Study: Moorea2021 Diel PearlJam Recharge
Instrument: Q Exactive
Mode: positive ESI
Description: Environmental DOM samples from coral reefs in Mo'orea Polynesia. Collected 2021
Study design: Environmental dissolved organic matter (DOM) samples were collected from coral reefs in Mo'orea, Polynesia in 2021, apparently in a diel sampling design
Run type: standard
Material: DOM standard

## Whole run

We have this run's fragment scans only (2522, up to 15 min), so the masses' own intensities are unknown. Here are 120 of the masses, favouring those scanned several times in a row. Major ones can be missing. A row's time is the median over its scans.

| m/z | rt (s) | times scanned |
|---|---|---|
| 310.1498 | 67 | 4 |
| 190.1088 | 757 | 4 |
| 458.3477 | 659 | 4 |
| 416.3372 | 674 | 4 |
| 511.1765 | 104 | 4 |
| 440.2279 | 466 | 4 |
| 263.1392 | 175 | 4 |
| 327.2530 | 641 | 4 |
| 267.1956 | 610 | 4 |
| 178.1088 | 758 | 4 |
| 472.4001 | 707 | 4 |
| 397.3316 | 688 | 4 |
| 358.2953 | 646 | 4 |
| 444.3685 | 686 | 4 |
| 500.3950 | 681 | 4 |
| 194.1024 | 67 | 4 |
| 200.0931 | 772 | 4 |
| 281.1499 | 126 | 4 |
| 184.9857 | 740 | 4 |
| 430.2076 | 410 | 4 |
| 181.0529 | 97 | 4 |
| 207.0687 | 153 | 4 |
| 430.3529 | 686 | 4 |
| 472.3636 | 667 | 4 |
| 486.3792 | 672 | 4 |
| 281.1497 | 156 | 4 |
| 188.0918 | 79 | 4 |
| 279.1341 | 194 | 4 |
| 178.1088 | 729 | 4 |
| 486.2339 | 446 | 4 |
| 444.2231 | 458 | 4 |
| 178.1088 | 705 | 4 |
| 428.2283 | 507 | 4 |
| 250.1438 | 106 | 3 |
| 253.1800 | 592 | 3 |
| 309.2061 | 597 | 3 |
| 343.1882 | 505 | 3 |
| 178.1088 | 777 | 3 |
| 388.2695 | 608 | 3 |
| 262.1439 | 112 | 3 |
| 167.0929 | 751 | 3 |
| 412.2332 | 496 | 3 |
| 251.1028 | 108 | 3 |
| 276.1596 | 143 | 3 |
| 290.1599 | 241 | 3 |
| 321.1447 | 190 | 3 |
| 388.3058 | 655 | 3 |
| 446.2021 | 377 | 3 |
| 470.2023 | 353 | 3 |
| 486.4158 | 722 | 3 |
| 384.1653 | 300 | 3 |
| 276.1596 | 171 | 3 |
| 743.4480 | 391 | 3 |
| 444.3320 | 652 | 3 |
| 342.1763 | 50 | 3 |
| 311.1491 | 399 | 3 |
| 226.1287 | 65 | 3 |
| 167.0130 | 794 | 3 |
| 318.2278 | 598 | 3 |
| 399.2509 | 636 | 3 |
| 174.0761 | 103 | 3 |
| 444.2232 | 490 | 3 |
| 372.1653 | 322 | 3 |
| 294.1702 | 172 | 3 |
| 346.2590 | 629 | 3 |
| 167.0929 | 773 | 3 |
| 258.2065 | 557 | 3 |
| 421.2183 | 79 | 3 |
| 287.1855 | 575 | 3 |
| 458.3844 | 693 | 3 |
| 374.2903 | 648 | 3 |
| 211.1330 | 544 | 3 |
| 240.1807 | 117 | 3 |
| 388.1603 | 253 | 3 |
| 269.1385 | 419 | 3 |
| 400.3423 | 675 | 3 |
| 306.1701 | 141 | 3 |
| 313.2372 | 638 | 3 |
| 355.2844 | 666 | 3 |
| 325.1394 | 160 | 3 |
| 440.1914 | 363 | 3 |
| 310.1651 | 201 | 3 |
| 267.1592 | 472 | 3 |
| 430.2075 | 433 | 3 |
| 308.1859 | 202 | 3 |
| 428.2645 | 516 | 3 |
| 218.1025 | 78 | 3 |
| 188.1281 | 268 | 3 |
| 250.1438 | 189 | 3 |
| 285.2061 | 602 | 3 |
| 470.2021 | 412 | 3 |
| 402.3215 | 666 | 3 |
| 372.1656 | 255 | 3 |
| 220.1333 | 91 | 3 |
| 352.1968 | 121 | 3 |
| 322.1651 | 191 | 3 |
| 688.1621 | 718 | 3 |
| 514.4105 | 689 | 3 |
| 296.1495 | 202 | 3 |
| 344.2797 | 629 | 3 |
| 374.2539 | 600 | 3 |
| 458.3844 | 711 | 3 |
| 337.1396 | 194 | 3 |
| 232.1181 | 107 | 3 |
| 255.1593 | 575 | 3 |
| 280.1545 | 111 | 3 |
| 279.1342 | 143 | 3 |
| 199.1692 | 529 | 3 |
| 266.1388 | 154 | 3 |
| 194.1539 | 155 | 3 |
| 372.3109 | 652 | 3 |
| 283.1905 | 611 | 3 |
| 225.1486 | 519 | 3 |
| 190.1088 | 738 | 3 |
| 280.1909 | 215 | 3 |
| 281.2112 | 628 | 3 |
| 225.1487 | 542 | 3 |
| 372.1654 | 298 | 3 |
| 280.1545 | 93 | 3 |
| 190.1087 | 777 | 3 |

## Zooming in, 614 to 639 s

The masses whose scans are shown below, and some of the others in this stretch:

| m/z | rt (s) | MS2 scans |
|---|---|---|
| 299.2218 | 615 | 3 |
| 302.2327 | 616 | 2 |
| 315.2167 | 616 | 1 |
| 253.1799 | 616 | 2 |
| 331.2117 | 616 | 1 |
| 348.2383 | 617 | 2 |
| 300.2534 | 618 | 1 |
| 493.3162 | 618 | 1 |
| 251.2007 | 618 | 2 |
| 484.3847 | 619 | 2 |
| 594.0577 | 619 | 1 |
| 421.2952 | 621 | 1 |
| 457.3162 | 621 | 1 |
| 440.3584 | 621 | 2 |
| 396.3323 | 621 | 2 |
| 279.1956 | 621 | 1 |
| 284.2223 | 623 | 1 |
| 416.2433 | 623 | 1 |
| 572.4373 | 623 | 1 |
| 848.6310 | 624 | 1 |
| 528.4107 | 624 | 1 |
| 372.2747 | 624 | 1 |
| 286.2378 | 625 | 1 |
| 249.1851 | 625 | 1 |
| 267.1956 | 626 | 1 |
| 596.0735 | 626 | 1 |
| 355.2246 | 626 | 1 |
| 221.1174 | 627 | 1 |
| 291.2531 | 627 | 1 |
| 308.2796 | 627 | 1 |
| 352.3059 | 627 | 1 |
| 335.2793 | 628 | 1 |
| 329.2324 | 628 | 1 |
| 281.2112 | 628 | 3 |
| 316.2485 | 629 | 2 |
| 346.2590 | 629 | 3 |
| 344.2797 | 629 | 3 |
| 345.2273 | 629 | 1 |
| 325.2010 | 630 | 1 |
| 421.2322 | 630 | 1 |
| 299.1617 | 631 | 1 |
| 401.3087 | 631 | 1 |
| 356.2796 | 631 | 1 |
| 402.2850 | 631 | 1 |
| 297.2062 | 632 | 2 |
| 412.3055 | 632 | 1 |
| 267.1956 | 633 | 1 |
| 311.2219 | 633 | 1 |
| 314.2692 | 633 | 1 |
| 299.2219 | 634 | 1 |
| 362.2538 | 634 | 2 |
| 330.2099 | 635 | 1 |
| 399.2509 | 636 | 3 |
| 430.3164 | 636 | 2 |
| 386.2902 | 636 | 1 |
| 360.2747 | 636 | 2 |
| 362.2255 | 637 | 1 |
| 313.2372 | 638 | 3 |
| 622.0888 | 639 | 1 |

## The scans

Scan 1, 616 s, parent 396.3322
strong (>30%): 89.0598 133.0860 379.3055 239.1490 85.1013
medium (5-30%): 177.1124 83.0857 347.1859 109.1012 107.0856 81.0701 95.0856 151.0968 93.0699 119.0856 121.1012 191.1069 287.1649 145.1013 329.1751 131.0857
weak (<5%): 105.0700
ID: Tentatively 2-[2-[2-[2-(2-decoxyethoxy)ethoxy]ethoxy]ethoxy]ethanol, CCCCCCCCCCOCCOCCOCCOCCOCCO or a related isomer (C20H42O6, [M+NH4]+). Confidence 0.52. Likely class: Organooxygen compounds. A better scan would help confirm this.
Assigned peaks:
- 81.0701: C6H9+
- 83.0857: C6H11+
- 85.1013: C6H13+
- 89.0598: C4H9O2+
- 93.0699: C7H9+
- 95.0856: C7H11+
- 105.0700: C8H9+
- 107.0856: C8H11+
- 109.1012: C8H13+
- 119.0856: C9H11+
- 121.1012: C9H13+
- 131.0857: C10H11+
- 133.0860: C6H13O3+
- 145.1013: C11H13+
- 151.0968: C6H15O4+
- 177.1124: C8H17O4+
- 239.1490: C10H23O6+ (loss of C10H23N)
- 379.3055: C20H43O6+ (loss of NH3)

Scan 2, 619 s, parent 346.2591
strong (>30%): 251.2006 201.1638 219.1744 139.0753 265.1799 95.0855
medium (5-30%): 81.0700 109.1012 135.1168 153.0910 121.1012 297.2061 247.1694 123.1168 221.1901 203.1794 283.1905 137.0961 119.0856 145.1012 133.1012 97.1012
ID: The ion is C18H36NO5+. Confidence 1.00.
Assigned peaks:
- 81.0700: C6H9+
- 95.0855: C7H11+
- 97.1012: C7H13+
- 109.1012: C8H13+
- 119.0856: C9H11+
- 121.1012: C9H13+
- 123.1168: C9H15+
- 133.1012: C10H13+
- 135.1168: C10H15+
- 137.0961: C9H13O+
- 139.0753: C8H11O2+
- 145.1012: C11H13+
- 153.0910: C9H13O2+
- 201.1638: C15H21+
- 203.1794: C15H23+
- 219.1744: C15H23O+
- 221.1901: C15H25O+
- 247.1694: C16H23O2+
- 251.2006: C16H27O2+
- 265.1799: C16H25O3+
- 283.1905: C16H27O4+
- 297.2061: C17H29O4+

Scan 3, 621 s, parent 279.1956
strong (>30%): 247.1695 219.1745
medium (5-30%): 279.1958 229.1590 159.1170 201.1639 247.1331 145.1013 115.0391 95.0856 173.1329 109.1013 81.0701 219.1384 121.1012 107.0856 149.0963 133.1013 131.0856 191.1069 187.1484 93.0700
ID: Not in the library, but it fragments like Methyl jasmonate (CCC=CCC1C(=O)CCC1CC(=O)OC) offset by +54.0470 = +C4H6. Likely C17H26O3, observed as [M+H]+. The formula is firmer than the structure.
Assigned peaks:
- 81.0701: C6H9+ (loss of C11H18O3)
- 93.0700: C7H9+ (loss of C10H18O3)
- 95.0856: C7H11+ (loss of C10H16O3)
- 107.0856: C8H11+ (loss of C9H16O3)
- 109.1013: C8H13+ (loss of C9H14O3)
- 121.1012: C9H13+ (loss of C8H14O3)
- 131.0856: C10H11+ (loss of C7H16O3)
- 133.1013: C10H13+ (loss of C7H14O3)
- 145.1013: C11H13+ (loss of C6H14O3)
- 149.0963: C10H13O+ (loss of C7H14O2)
- 159.1170: C12H15+ (loss of C5H12O3)
- 173.1329: C13H17+ (loss of C4H10O3)
- 187.1484: C14H19+ (loss of C3H8O3)
- 191.1069: C12H15O2+ (loss of C5H12O)
- 201.1639: C15H21+ (loss of C2H6O3)
- 219.1384: C14H19O2+ (loss of C3H8O)
- 219.1745: C15H23O+ (loss of C2H4O2)
- 229.1590: C16H21O+
- 247.1695: C16H23O2+ (loss of CH4O)
- 279.1958: C17H27O3+ precursor

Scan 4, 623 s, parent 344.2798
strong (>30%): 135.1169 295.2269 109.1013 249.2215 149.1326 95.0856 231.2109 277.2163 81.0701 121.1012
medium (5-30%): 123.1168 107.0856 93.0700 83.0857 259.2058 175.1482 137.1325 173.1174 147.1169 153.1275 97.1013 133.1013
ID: C19H38NO4+; most likely C19H34O4 as [M+NH4]+. No structure assigned. Confidence 0.99.
Assigned peaks:
- 81.0701: C6H9+
- 83.0857: C6H11+
- 93.0700: C7H9+
- 95.0856: C7H11+
- 97.1013: C7H13+
- 107.0856: C8H11+
- 109.1013: C8H13+
- 121.1012: C9H13+
- 123.1168: C9H15+
- 133.1013: C10H13+
- 135.1169: C10H15+
- 137.1325: C10H17+
- 147.1169: C11H15+
- 149.1326: C11H17+
- 153.1275: C10H17O+ (loss of C9H21NO3)
- 173.1174: C9H17O3+ (loss of C10H21NO)
- 175.1482: C13H19+
- 231.2109: C17H27+
- 249.2215: C17H29O+
- 259.2058: C18H27O+
- 277.2163: C18H29O2+
- 295.2269: C18H31O3+

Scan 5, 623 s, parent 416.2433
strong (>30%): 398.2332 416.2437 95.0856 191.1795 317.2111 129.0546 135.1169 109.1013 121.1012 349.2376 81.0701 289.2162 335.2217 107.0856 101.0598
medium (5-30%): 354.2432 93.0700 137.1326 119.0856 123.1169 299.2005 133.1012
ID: The ion is C24H34NO5+. Confidence 0.99.
Assigned peaks:
- 81.0701: C6H9+
- 93.0700: C7H9+
- 95.0856: C7H11+
- 101.0598: C5H9O2+
- 107.0856: C8H11+
- 109.1013: C8H13+
- 119.0856: C9H11+
- 121.1012: C9H13+
- 123.1169: C9H15+
- 129.0546: C6H9O3+
- 133.1012: C10H13+
- 135.1169: C10H15+
- 137.1326: C10H17+
- 191.1795: C14H23+
- 289.2162: C19H29O2+ (loss of C5H5NO3)
- 299.2005: C20H27O2+ (loss of C4H7NO3)
- 317.2111: C20H29O3+ (loss of C4H5NO2)
- 335.2217: C20H31O4+ (loss of C4H3NO)
- 349.2376: C21H33O4+ (loss of C3HNO)
- 354.2432: C23H32NO2+ (loss of CH2O3)
- 398.2332: C24H32NO4+ (loss of H2O)
- 416.2437: C24H34NO5+ precursor

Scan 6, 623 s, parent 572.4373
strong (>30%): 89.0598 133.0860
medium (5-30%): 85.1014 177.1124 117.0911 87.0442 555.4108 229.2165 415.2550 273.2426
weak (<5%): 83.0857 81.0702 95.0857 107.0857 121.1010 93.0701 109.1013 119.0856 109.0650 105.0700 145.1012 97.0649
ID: C28H62NO10+; most likely C28H58O10 as [M+NH4]+. No structure assigned. Confidence 0.94. Likely class: Organooxygen compounds.
Assigned peaks:
- 81.0702: C6H9+
- 83.0857: C6H11+
- 85.1014: C6H13+
- 87.0442: C4H7O2+
- 89.0598: C4H9O2+
- 95.0857: C7H11+
- 107.0857: C8H11+
- 117.0911: C6H13O2+
- 121.1010: C9H13+
- 133.0860: C6H13O3+
- 177.1124: C8H17O4+
- 229.2165: C14H29O2+
- 273.2426: C16H33O3+
- 415.2550: C18H39O10+ (loss of C10H23N)
- 555.4108: C28H59O10+ (loss of NH3)
Chance of each structure for C28H58O10 [M+NH4]+:
- CCCCCCCCCCOCCOCCOCCOCCOCCOCCOCCOCCOCCO (0.46)
- CC(C)CCCCCCCOCCOCCOCCOCCOCCOCCOCCOCCOCCO (0.05)
- other (0.49)

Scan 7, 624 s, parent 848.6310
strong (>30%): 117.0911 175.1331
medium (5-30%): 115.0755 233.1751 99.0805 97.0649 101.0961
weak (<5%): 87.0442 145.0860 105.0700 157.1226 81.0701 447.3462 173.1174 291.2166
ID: Likely CC(O)COC(C)COC(C)COC(C)COC(C)COC(C)COC(C)COC(C)COC(C)COC(C)COC(C)COC(C)COC(C)COC(C)CO (C42H86O15, [M+NH4]+). Confidence 0.78. Likely class: Organooxygen compounds.
Assigned peaks:
- 97.0649: C6H9O+
- 99.0805: C6H11O+
- 101.0961: C6H13O+
- 115.0755: C6H11O2+
- 117.0911: C6H13O2+
- 175.1331: C9H19O3+
- 233.1751: C12H25O4+
Chance of each structure for C42H86O15 [M+NH4]+:
- CC(O)COC(C)COC(C)COC(C)COC(C)COC(C)COC(C)COC(C)COC(C)COC(C)COC(C)COC(C)COC(C)COC(C)CO (0.78)
- other (0.22)

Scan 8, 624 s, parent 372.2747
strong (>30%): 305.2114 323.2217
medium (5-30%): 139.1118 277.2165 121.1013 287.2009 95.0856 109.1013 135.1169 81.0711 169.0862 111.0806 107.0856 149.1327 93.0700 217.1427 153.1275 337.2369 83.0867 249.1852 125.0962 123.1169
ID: C20H38NO5+; most likely C20H34O5 as [M+NH4]+. No structure assigned. Confidence 0.96.
Assigned peaks:
- 93.0700: C7H9+
- 95.0856: C7H11+
- 107.0856: C8H11+
- 109.1013: C8H13+
- 111.0806: C7H11O+
- 121.1013: C9H13+
- 123.1169: C9H15+
- 125.0962: C8H13O+
- 135.1169: C10H15+
- 139.1118: C9H15O+
- 149.1327: C11H17+
- 153.1275: C10H17O+
- 169.0862: C9H13O3+
- 217.1427: C11H21O4+ (loss of C9H17NO)
- 277.2165: C18H29O2+
- 287.2009: C19H27O2+
- 305.2114: C19H29O3+
- 323.2217: C19H31O4+
- 337.2369: C20H33O4+ (loss of H2O + NH3)

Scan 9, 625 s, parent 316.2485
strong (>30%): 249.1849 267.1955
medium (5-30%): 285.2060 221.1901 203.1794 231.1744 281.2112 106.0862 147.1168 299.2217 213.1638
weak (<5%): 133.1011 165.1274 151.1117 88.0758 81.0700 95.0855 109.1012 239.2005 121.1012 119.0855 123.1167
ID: The ion is C17H34NO4+. Confidence 1.00.
Assigned peaks:
- 133.1011: C10H13+
- 147.1168: C11H15+
- 151.1117: C10H15O+
- 165.1274: C11H17O+
- 203.1794: C15H23+
- 213.1638: C16H21+
- 221.1901: C15H25O+
- 231.1744: C16H23O+
- 249.1849: C16H25O2+
- 267.1955: C16H27O3+
- 281.2112: C17H29O3+ (loss of H2O + NH3)
- 285.2060: C16H29O4+ (loss of CH5N)
- 299.2217: C17H31O4+ (loss of NH3)

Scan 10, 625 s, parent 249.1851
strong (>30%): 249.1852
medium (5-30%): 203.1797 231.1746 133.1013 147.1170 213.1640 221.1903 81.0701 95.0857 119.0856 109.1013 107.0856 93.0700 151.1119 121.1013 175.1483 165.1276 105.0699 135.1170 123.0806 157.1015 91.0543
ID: The ion is C16H25O2+. Confidence 1.00.
Assigned peaks:
- 81.0701: C6H9+ (loss of C10H16O2)
- 91.0543: C7H7+ (loss of C9H18O2)
- 93.0700: C7H9+ (loss of C9H16O2)
- 95.0857: C7H11+ (loss of C9H14O2)
- 105.0699: C8H9+ (loss of C8H16O2)
- 107.0856: C8H11+ (loss of C8H14O2)
- 109.1013: C8H13+ (loss of C8H12O2)
- 119.0856: C9H11+ (loss of C7H14O2)
- 121.1013: C9H13+ (loss of C7H12O2)
- 123.0806: C8H11O+ (loss of C8H14O)
- 133.1013: C10H13+ (loss of C6H12O2)
- 135.1170: C10H15+ (loss of C6H10O2)
- 147.1170: C11H15+ (loss of C5H10O2)
- 151.1119: C10H15O+ (loss of C6H10O)
- 165.1276: C11H17O+ (loss of C5H8O)
- 175.1483: C13H19+ (loss of C3H6O2)
- 203.1797: C15H23+ (loss of CH2O2)
- 213.1640: C16H21+ (loss of 2 H2O)
- 221.1903: C15H25O+ (loss of CO)
- 231.1746: C16H23O+ (loss of H2O)
- 249.1852: C16H25O2+ precursor

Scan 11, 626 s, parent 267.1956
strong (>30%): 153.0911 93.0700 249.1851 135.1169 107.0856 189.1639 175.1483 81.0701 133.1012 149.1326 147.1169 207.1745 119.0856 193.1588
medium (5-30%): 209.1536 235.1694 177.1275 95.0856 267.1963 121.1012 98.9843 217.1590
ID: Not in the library, but it fragments like Walleminone (C=C1CC(O)C(O)C(C)C(=O)CC2C1CC2(C)C) offset by +14.0157 = +CH2. Formula C16H26O3, [M+H]+. The scaffold is a hypothesis.
Assigned peaks:
- 81.0701: C6H9+ (loss of C10H18O3)
- 93.0700: C7H9+ (loss of C9H18O3)
- 95.0856: C7H11+ (loss of C9H16O3)
- 107.0856: C8H11+ (loss of C8H16O3)
- 119.0856: C9H11+ (loss of C7H16O3)
- 121.1012: C9H13+ (loss of C7H14O3)
- 133.1012: C10H13+ (loss of C6H14O3)
- 135.1169: C10H15+ (loss of C6H12O3)
- 147.1169: C11H15+ (loss of C5H12O3)
- 149.1326: C11H17+ (loss of C5H10O3)
- 153.0911: C9H13O2+ (loss of C7H14O)
- 175.1483: C13H19+ (loss of C3H8O3)
- 177.1275: C12H17O+ (loss of C4H10O2)
- 189.1639: C14H21+ (loss of C2H6O3)
- 193.1588: C13H21O+ (loss of C3H6O2)
- 207.1745: C14H23O+ (loss of C2H4O2)
- 217.1590: C15H21O+
- 235.1694: C15H23O2+ (loss of CH4O)
- 249.1851: C16H25O2+ (loss of H2O)
- 267.1963: C16H27O3+ precursor

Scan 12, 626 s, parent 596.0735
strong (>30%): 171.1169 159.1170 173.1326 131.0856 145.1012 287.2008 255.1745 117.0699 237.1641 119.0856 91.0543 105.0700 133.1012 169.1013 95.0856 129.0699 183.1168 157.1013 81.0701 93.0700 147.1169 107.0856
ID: By mass alone: 173.1326 C13H17+, 171.1169 C13H15+, 169.1013 C13H13+, 159.1170 C12H15+, 157.1013 C12H13+, 147.1169 C11H15+, 145.1012 C11H13+, 133.1012 C10H13+, 131.0856 C10H11+, 129.0699 C10H9+, 119.0856 C9H11+, 117.0699 C9H9+, 107.0856 C8H11+, 105.0700 C8H9+, 95.0856 C7H11+, 93.0700 C7H9+, 91.0543 C7H7+, 81.0701 C6H9+. Possible markers: 91.0543 (benzyl or tropylium).

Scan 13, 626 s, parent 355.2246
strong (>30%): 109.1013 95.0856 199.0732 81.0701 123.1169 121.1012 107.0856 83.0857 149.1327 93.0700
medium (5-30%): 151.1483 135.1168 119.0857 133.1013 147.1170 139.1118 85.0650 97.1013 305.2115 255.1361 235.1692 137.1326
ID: C16H36O6P+; most likely C16H35O6P as [M+H]+. No structure assigned. Confidence 0.76.
Assigned peaks:
- 81.0701: C6H9+
- 83.0857: C6H11+
- 85.0650: C5H9O+
- 93.0700: C7H9+
- 95.0856: C7H11+
- 97.1013: C7H13+
- 107.0856: C8H11+
- 109.1013: C8H13+
- 119.0857: C9H11+
- 121.1012: C9H13+
- 123.1169: C9H15+
- 133.1013: C10H13+
- 135.1168: C10H15+
- 137.1326: C10H17+
- 139.1118: C9H15O+
- 147.1170: C11H15+
- 149.1327: C11H17+
- 151.1483: C11H19+
- 199.0732: C6H16O5P+ (loss of C10H20O)
- 235.1692: C15H23O2+
- 255.1361: C10H24O5P+ (loss of C6H12O)
Chance of each structure for C16H35O6P [M+H]+:
- CCCCOCCOP(=O)(OCCCC)OCCOCCCC (in silico) (0.21)
- other (0.79)

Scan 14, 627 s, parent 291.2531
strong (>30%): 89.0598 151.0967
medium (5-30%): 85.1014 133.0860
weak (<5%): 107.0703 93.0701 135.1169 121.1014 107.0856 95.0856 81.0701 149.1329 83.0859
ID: C16H35O4+; most likely C16H34O4 as [M+H]+. No structure assigned. Confidence 0.98. Likely class: Organooxygen compounds.
Assigned peaks:
- 85.1014: C6H13+
- 107.0703: C4H11O3+ (loss of C12H24O)
- 151.0967: C6H15O4+ (loss of C10H20)

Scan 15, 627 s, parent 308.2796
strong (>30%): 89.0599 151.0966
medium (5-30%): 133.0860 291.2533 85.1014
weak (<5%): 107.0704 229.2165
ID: Appears at about the same time as scan 14, and the two masses fit one molecule, C16H34O4, as [M+H]+ there and [M+NH4]+ here. Tentatively 2-[2-(2-decoxyethoxy)ethoxy]ethanol, CCCCCCCCCCOCCOCCOCCO or a related isomer (C16H34O4, [M+NH4]+). Confidence 0.56. Likely class: Organooxygen compounds.
Assigned peaks:
- 85.1014: C6H13+
- 107.0704: C4H11O3+
- 151.0966: C6H15O4+ (loss of C10H23N)
- 291.2533: C16H35O4+ (loss of NH3)

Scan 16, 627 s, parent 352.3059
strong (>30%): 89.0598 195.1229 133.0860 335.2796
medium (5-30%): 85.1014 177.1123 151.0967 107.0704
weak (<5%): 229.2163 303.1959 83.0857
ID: C18H42NO5+; most likely C18H38O5 as [M+NH4]+. No structure assigned. Confidence 0.99. Likely class: Organooxygen compounds.
Assigned peaks:
- 85.1014: C6H13+
- 107.0704: C4H11O3+
- 151.0967: C6H15O4+
- 195.1229: C8H19O5+ (loss of C10H23N)
- 335.2796: C18H39O5+ (loss of NH3)
Chance of each structure for C18H38O5 [M+NH4]+:
- 2-[2-[2-(2-decoxyethoxy)ethoxy]ethoxy]ethanol, CCCCCCCCCCOCCOCCOCCOCCO (0.37)
- 2-[2-[2-[2-(8-methylnonoxy)ethoxy]ethoxy]ethoxy]ethanol, CC(C)CCCCCCCOCCOCCOCCOCCO (0.05)
- other (0.58)

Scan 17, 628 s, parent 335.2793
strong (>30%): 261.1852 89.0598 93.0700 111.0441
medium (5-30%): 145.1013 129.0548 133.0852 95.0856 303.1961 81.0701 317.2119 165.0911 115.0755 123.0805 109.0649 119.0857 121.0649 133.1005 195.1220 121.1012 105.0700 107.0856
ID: Elutes with scan 16, and the two masses fit one molecule, C18H38O5, as [M+NH4]+ there and [M+H]+ here. The ion is then C18H39O5+.
Assigned peaks:
- 81.0701: C6H9+
- 93.0700: C7H9+
- 95.0856: C7H11+
- 105.0700: C8H9+
- 107.0856: C8H11+
- 109.0649: C7H9O+
- 111.0441: C6H7O2+
- 115.0755: C6H11O2+
- 119.0857: C9H11+
- 121.0649: C8H9O+
- 121.1012: C9H13+
- 123.0805: C8H11O+
- 129.0548: C6H9O3+
- 133.1005: C10H13+
- 145.1013: C11H13+
- 195.1220: C8H19O5+ (loss of C10H20)

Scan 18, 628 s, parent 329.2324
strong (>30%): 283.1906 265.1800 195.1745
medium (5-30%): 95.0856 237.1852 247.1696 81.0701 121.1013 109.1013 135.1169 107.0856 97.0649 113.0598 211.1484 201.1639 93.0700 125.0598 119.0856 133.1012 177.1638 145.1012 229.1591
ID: C18H33O5+; most likely C18H32O5 as [M+H]+. No structure assigned. Confidence 0.89.
Assigned peaks:
- 81.0701: C6H9+
- 93.0700: C7H9+
- 95.0856: C7H11+
- 97.0649: C6H9O+
- 107.0856: C8H11+
- 109.1013: C8H13+
- 113.0598: C6H9O2+
- 119.0856: C9H11+
- 121.1013: C9H13+
- 125.0598: C7H9O2+
- 133.1012: C10H13+
- 135.1169: C10H15+ (loss of C8H18O5)
- 145.1012: C11H13+
- 177.1638: C13H21+ (loss of C5H12O5)
- 195.1745: C13H23O+ (loss of C5H10O4)
- 201.1639: C15H21+
- 211.1484: C16H19+
- 229.1591: C16H21O+
- 237.1852: C15H25O2+ (loss of C3H8O3)
- 247.1696: C16H23O2+
- 265.1800: C16H25O3+
- 283.1906: C16H27O4+ (loss of C2H6O)

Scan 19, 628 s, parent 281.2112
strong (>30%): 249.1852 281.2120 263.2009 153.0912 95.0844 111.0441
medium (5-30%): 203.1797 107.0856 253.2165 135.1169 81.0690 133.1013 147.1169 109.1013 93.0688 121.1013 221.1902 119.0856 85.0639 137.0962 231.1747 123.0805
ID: The ion is C17H29O3+. Confidence 1.00.
Assigned peaks:
- 81.0690: C6H9+
- 107.0856: C8H11+ (loss of C9H18O3)
- 109.1013: C8H13+ (loss of C9H16O3)
- 111.0441: C6H7O2+ (loss of C11H22O)
- 119.0856: C9H11+ (loss of C8H18O3)
- 121.1013: C9H13+ (loss of C8H16O3)
- 123.0805: C8H11O+ (loss of C9H18O2)
- 133.1013: C10H13+ (loss of C7H16O3)
- 135.1169: C10H15+ (loss of C7H14O3)
- 137.0962: C9H13O+ (loss of C8H16O2)
- 147.1169: C11H15+ (loss of C6H14O3)
- 153.0912: C9H13O2+ (loss of C8H16O)
- 203.1797: C15H23+ (loss of C2H6O3)
- 221.1902: C15H25O+ (loss of C2H4O2)
- 231.1747: C16H23O+
- 249.1852: C16H25O2+ (loss of CH4O)
- 253.2165: C16H29O2+ (loss of CO)
- 263.2009: C17H27O2+ (loss of H2O)
- 281.2120: C17H29O3+ precursor

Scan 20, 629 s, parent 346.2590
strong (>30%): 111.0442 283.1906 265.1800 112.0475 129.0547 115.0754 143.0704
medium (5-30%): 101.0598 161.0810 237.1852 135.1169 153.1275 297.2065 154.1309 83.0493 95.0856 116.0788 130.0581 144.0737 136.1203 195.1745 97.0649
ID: Appears at about the same time as scan 18, and the two masses fit one molecule, C18H32O5, as [M+H]+ there and [M+NH4]+ here. So this ion is probably C18H36NO5+.
Assigned peaks:
- 83.0493: C5H7O+
- 95.0856: C7H11+
- 97.0649: C6H9O+
- 101.0598: C5H9O2+
- 111.0442: C6H7O2+
- 115.0754: C6H11O2+
- 129.0547: C6H9O3+
- 135.1169: C10H15+
- 143.0704: C7H11O3+
- 153.1275: C10H17O+ (loss of C8H19NO4)
- 161.0810: C7H13O4+ (loss of C11H23NO)
- 195.1745: C13H23O+ (loss of C5H13NO4)
- 237.1852: C15H25O2+
- 265.1800: C16H25O3+
- 283.1906: C16H27O4+
- 297.2065: C17H29O4+

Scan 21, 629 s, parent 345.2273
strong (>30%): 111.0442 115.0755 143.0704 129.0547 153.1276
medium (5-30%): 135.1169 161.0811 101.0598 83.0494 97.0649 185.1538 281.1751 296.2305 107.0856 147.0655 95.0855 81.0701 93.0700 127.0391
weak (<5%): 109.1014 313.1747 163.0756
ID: C18H33O6+; most likely C18H32O6 as [M+H]+. No structure assigned. Confidence 1.00. Likely class: Fatty Acyls.
Assigned peaks:
- 81.0701: C6H9+
- 83.0494: C5H7O+
- 93.0700: C7H9+
- 95.0855: C7H11+
- 97.0649: C6H9O+
- 101.0598: C5H9O2+
- 107.0856: C8H11+
- 111.0442: C6H7O2+
- 115.0755: C6H11O2+
- 127.0391: C6H7O3+
- 129.0547: C6H9O3+
- 135.1169: C10H15+
- 143.0704: C7H11O3+
- 147.0655: C6H11O4+ (loss of C12H22O2)
- 153.1276: C10H17O+ (loss of C8H16O5)
- 161.0811: C7H13O4+ (loss of C11H20O2)
- 185.1538: C11H21O2+ (loss of C7H12O4)
- 281.1751: C16H25O4+

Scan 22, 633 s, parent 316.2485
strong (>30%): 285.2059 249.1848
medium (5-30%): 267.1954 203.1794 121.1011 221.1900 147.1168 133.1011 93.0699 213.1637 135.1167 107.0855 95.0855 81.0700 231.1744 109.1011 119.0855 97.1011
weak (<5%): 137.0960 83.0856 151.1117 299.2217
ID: The ion is C17H34NO4+. Confidence 1.00.
Assigned peaks:
- 81.0700: C6H9+
- 83.0856: C6H11+
- 93.0699: C7H9+
- 95.0855: C7H11+
- 97.1011: C7H13+
- 107.0855: C8H11+
- 109.1011: C8H13+
- 119.0855: C9H11+
- 121.1011: C9H13+
- 133.1011: C10H13+
- 135.1167: C10H15+
- 137.0960: C9H13O+
- 147.1168: C11H15+
- 151.1117: C10H15O+
- 203.1794: C15H23+
- 213.1637: C16H21+
- 221.1900: C15H25O+
- 231.1744: C16H23O+
- 249.1848: C16H25O2+
- 267.1954: C16H27O3+
- 285.2059: C16H29O4+ (loss of CH5N)

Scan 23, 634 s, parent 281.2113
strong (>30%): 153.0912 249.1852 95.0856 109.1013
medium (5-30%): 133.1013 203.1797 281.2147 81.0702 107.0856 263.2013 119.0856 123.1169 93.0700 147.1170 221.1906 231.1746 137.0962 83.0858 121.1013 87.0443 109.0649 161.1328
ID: The ion is C17H29O3+. Confidence 0.99.
Assigned peaks:
- 81.0702: C6H9+
- 83.0858: C6H11+ (loss of C11H18O3)
- 87.0443: C4H7O2+ (loss of C13H22O)
- 93.0700: C7H9+ (loss of C10H20O3)
- 95.0856: C7H11+ (loss of C10H18O3)
- 107.0856: C8H11+ (loss of C9H18O3)
- 109.0649: C7H9O+ (loss of C10H20O2)
- 109.1013: C8H13+ (loss of C9H16O3)
- 119.0856: C9H11+ (loss of C8H18O3)
- 121.1013: C9H13+ (loss of C8H16O3)
- 123.1169: C9H15+ (loss of C8H14O3)
- 133.1013: C10H13+ (loss of C7H16O3)
- 137.0962: C9H13O+ (loss of C8H16O2)
- 147.1170: C11H15+ (loss of C6H14O3)
- 153.0912: C9H13O2+ (loss of C8H16O)
- 161.1328: C12H17+ (loss of C5H12O3)
- 203.1797: C15H23+ (loss of C2H6O3)
- 221.1906: C15H25O+ (loss of C2H4O2)
- 231.1746: C16H23O+
- 249.1852: C16H25O2+ (loss of CH4O)
- 263.2013: C17H27O2+ (loss of H2O)
- 281.2147: C17H29O3+ precursor

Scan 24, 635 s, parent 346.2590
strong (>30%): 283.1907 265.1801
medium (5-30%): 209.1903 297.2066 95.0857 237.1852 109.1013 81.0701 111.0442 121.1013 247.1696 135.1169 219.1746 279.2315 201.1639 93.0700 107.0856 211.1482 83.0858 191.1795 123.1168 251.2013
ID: Comes out with scan 18, and the two masses fit one molecule, C18H32O5, as [M+H]+ there and [M+NH4]+ here. The ion is then C18H36NO5+.
Assigned peaks:
- 81.0701: C6H9+
- 83.0858: C6H11+
- 93.0700: C7H9+
- 95.0857: C7H11+
- 107.0856: C8H11+
- 109.1013: C8H13+
- 111.0442: C6H7O2+
- 121.1013: C9H13+
- 123.1168: C9H15+
- 135.1169: C10H15+
- 201.1639: C15H21+
- 209.1903: C14H25O+ (loss of C4H11NO4)
- 219.1746: C15H23O+
- 237.1852: C15H25O2+
- 247.1696: C16H23O2+
- 251.2013: C16H27O2+
- 265.1801: C16H25O3+
- 283.1907: C16H27O4+
- 297.2066: C17H29O4+

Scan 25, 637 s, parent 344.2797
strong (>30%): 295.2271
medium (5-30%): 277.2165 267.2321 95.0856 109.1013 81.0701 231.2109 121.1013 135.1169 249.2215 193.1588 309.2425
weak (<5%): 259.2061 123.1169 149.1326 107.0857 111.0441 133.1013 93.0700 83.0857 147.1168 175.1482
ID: The ion is C19H38NO4+. Confidence 1.00. Likely class: Fatty Acyls.
Assigned peaks:
- 81.0701: C6H9+
- 95.0856: C7H11+
- 107.0857: C8H11+
- 109.1013: C8H13+
- 111.0441: C6H7O2+
- 121.1013: C9H13+
- 123.1169: C9H15+
- 133.1013: C10H13+
- 135.1169: C10H15+
- 149.1326: C11H17+
- 231.2109: C17H27+
- 249.2215: C17H29O+
- 259.2061: C18H27O+
- 267.2321: C17H31O2+ (loss of C2H7NO2)
- 277.2165: C18H29O2+
- 295.2271: C18H31O3+
- 309.2425: C19H33O3+ (loss of H2O + NH3)

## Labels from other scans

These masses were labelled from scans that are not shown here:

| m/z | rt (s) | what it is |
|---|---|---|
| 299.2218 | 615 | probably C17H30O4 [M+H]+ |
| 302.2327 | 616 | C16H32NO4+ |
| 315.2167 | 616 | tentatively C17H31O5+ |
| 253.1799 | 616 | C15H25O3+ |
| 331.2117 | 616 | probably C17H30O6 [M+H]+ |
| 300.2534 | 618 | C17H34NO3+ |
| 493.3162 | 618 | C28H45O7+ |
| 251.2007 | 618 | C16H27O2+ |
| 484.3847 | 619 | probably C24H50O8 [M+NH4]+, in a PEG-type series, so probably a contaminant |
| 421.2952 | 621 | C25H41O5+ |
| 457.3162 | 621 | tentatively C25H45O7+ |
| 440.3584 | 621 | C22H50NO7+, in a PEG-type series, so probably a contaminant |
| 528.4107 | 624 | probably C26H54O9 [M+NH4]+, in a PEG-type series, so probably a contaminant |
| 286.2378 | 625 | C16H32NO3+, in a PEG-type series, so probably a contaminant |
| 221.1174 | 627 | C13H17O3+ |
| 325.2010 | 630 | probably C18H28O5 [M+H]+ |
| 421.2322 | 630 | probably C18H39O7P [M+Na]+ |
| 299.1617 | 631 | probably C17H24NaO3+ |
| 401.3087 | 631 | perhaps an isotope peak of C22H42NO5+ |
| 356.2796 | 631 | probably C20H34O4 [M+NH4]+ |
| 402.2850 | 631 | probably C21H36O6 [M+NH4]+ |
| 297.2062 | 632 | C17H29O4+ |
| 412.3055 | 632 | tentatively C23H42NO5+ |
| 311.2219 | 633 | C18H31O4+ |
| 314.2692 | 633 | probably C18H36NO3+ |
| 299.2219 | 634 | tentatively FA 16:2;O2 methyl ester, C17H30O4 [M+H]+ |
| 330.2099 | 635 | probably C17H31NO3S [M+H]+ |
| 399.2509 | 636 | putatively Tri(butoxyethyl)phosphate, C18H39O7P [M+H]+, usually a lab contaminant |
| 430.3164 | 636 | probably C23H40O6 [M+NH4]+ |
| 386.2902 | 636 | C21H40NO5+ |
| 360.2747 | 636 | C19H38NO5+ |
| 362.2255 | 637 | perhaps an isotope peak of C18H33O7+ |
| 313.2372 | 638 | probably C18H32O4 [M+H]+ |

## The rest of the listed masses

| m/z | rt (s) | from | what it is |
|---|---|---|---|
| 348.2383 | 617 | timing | probably [M+NH4]+ of the molecule that gives 331.2117 (C17H30O6) |
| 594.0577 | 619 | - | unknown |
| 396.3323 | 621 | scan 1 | tentatively 2-[2-[2-[2-(2-decoxyethoxy)ethoxy]ethoxy]ethoxy]ethanol or an isomer, C20H42O6 [M+NH4]+, usually a lab contaminant |
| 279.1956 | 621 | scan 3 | probably C17H26O3 [M+H]+ |
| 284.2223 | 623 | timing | probably [M+NH4]+ of the molecule that gives 267.1956 (C16H26O3) |
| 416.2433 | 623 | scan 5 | C24H34NO5+ |
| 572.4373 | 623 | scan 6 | probably C28H58O10 [M+NH4]+, in a PEG-type series, so probably a contaminant |
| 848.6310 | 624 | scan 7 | likely CC(O)COC(C)COC(C)COC(C)COC(C)COC(C)COC(C)COC(C)COC(C)COC(C)COC(C)COC(C)COC(C)COC(C)CO, C42H86O15 [M+NH4]+, usually a lab contaminant |
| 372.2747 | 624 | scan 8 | probably C20H34O5 [M+NH4]+ |
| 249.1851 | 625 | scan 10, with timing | probably [M+H-H2O]+ of the molecule that gives 267.1956 (C16H26O3) |
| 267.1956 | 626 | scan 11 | probably C16H26O3 [M+H]+ |
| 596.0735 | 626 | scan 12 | unknown |
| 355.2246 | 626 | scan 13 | probably C16H35O6P [M+H]+ |
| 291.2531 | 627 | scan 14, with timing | probably [M+H]+ of the molecule that gives 308.2796 (tentatively 2-[2-(2-decoxyethoxy)ethoxy]ethanol or an isomer), usually a lab contaminant |
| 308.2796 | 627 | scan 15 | tentatively 2-[2-(2-decoxyethoxy)ethoxy]ethanol or an isomer, C16H34O4 [M+NH4]+, usually a lab contaminant |
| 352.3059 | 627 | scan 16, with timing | probably [M+NH4]+ of the molecule that gives 335.2793 (C18H38O5) |
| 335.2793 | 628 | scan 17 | probably C18H38O5 [M+H]+ |
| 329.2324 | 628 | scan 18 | probably C18H32O5 [M+H]+ |
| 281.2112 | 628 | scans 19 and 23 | C17H29O3+ |
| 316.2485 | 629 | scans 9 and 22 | C17H34NO4+ |
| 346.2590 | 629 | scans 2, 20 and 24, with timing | probably [M+NH4]+ of the molecule that gives 329.2324 (C18H32O5) |
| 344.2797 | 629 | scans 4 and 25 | probably C19H34O4 [M+NH4]+ |
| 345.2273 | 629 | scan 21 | probably C18H32O6 [M+H]+ |
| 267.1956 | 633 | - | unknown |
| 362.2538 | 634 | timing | probably [M+NH4]+ of the molecule that gives 345.2273 (C18H32O6) |
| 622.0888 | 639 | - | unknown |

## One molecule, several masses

- At 616 s, 2 masses probably come from one molecule, C17H30O6: 331.2117 [M+H]+ and 348.2383 [M+NH4]+.
- At 626 s, 3 masses probably come from one molecule, C16H26O3: 267.1956 [M+H]+, 284.2223 [M+NH4]+ and 249.1851 [M+H-H2O]+.
- At 627 s, 2 masses probably come from one molecule, tentatively 2-[2-(2-decoxyethoxy)ethoxy]ethanol or an isomer (C16H34O4), usually a lab contaminant: 308.2796 [M+NH4]+ and 291.2531 [M+H]+.
- At 628 s, 2 masses probably come from one molecule, C18H38O5: 335.2793 [M+H]+ and 352.3059 [M+NH4]+.
- At 628 s, 2 masses probably come from one molecule, C18H32O5: 329.2324 [M+H]+ and 346.2590 [M+NH4]+.
- At 629 s, 2 masses probably come from one molecule, C18H32O6: 345.2273 [M+H]+ and 362.2538 [M+NH4]+.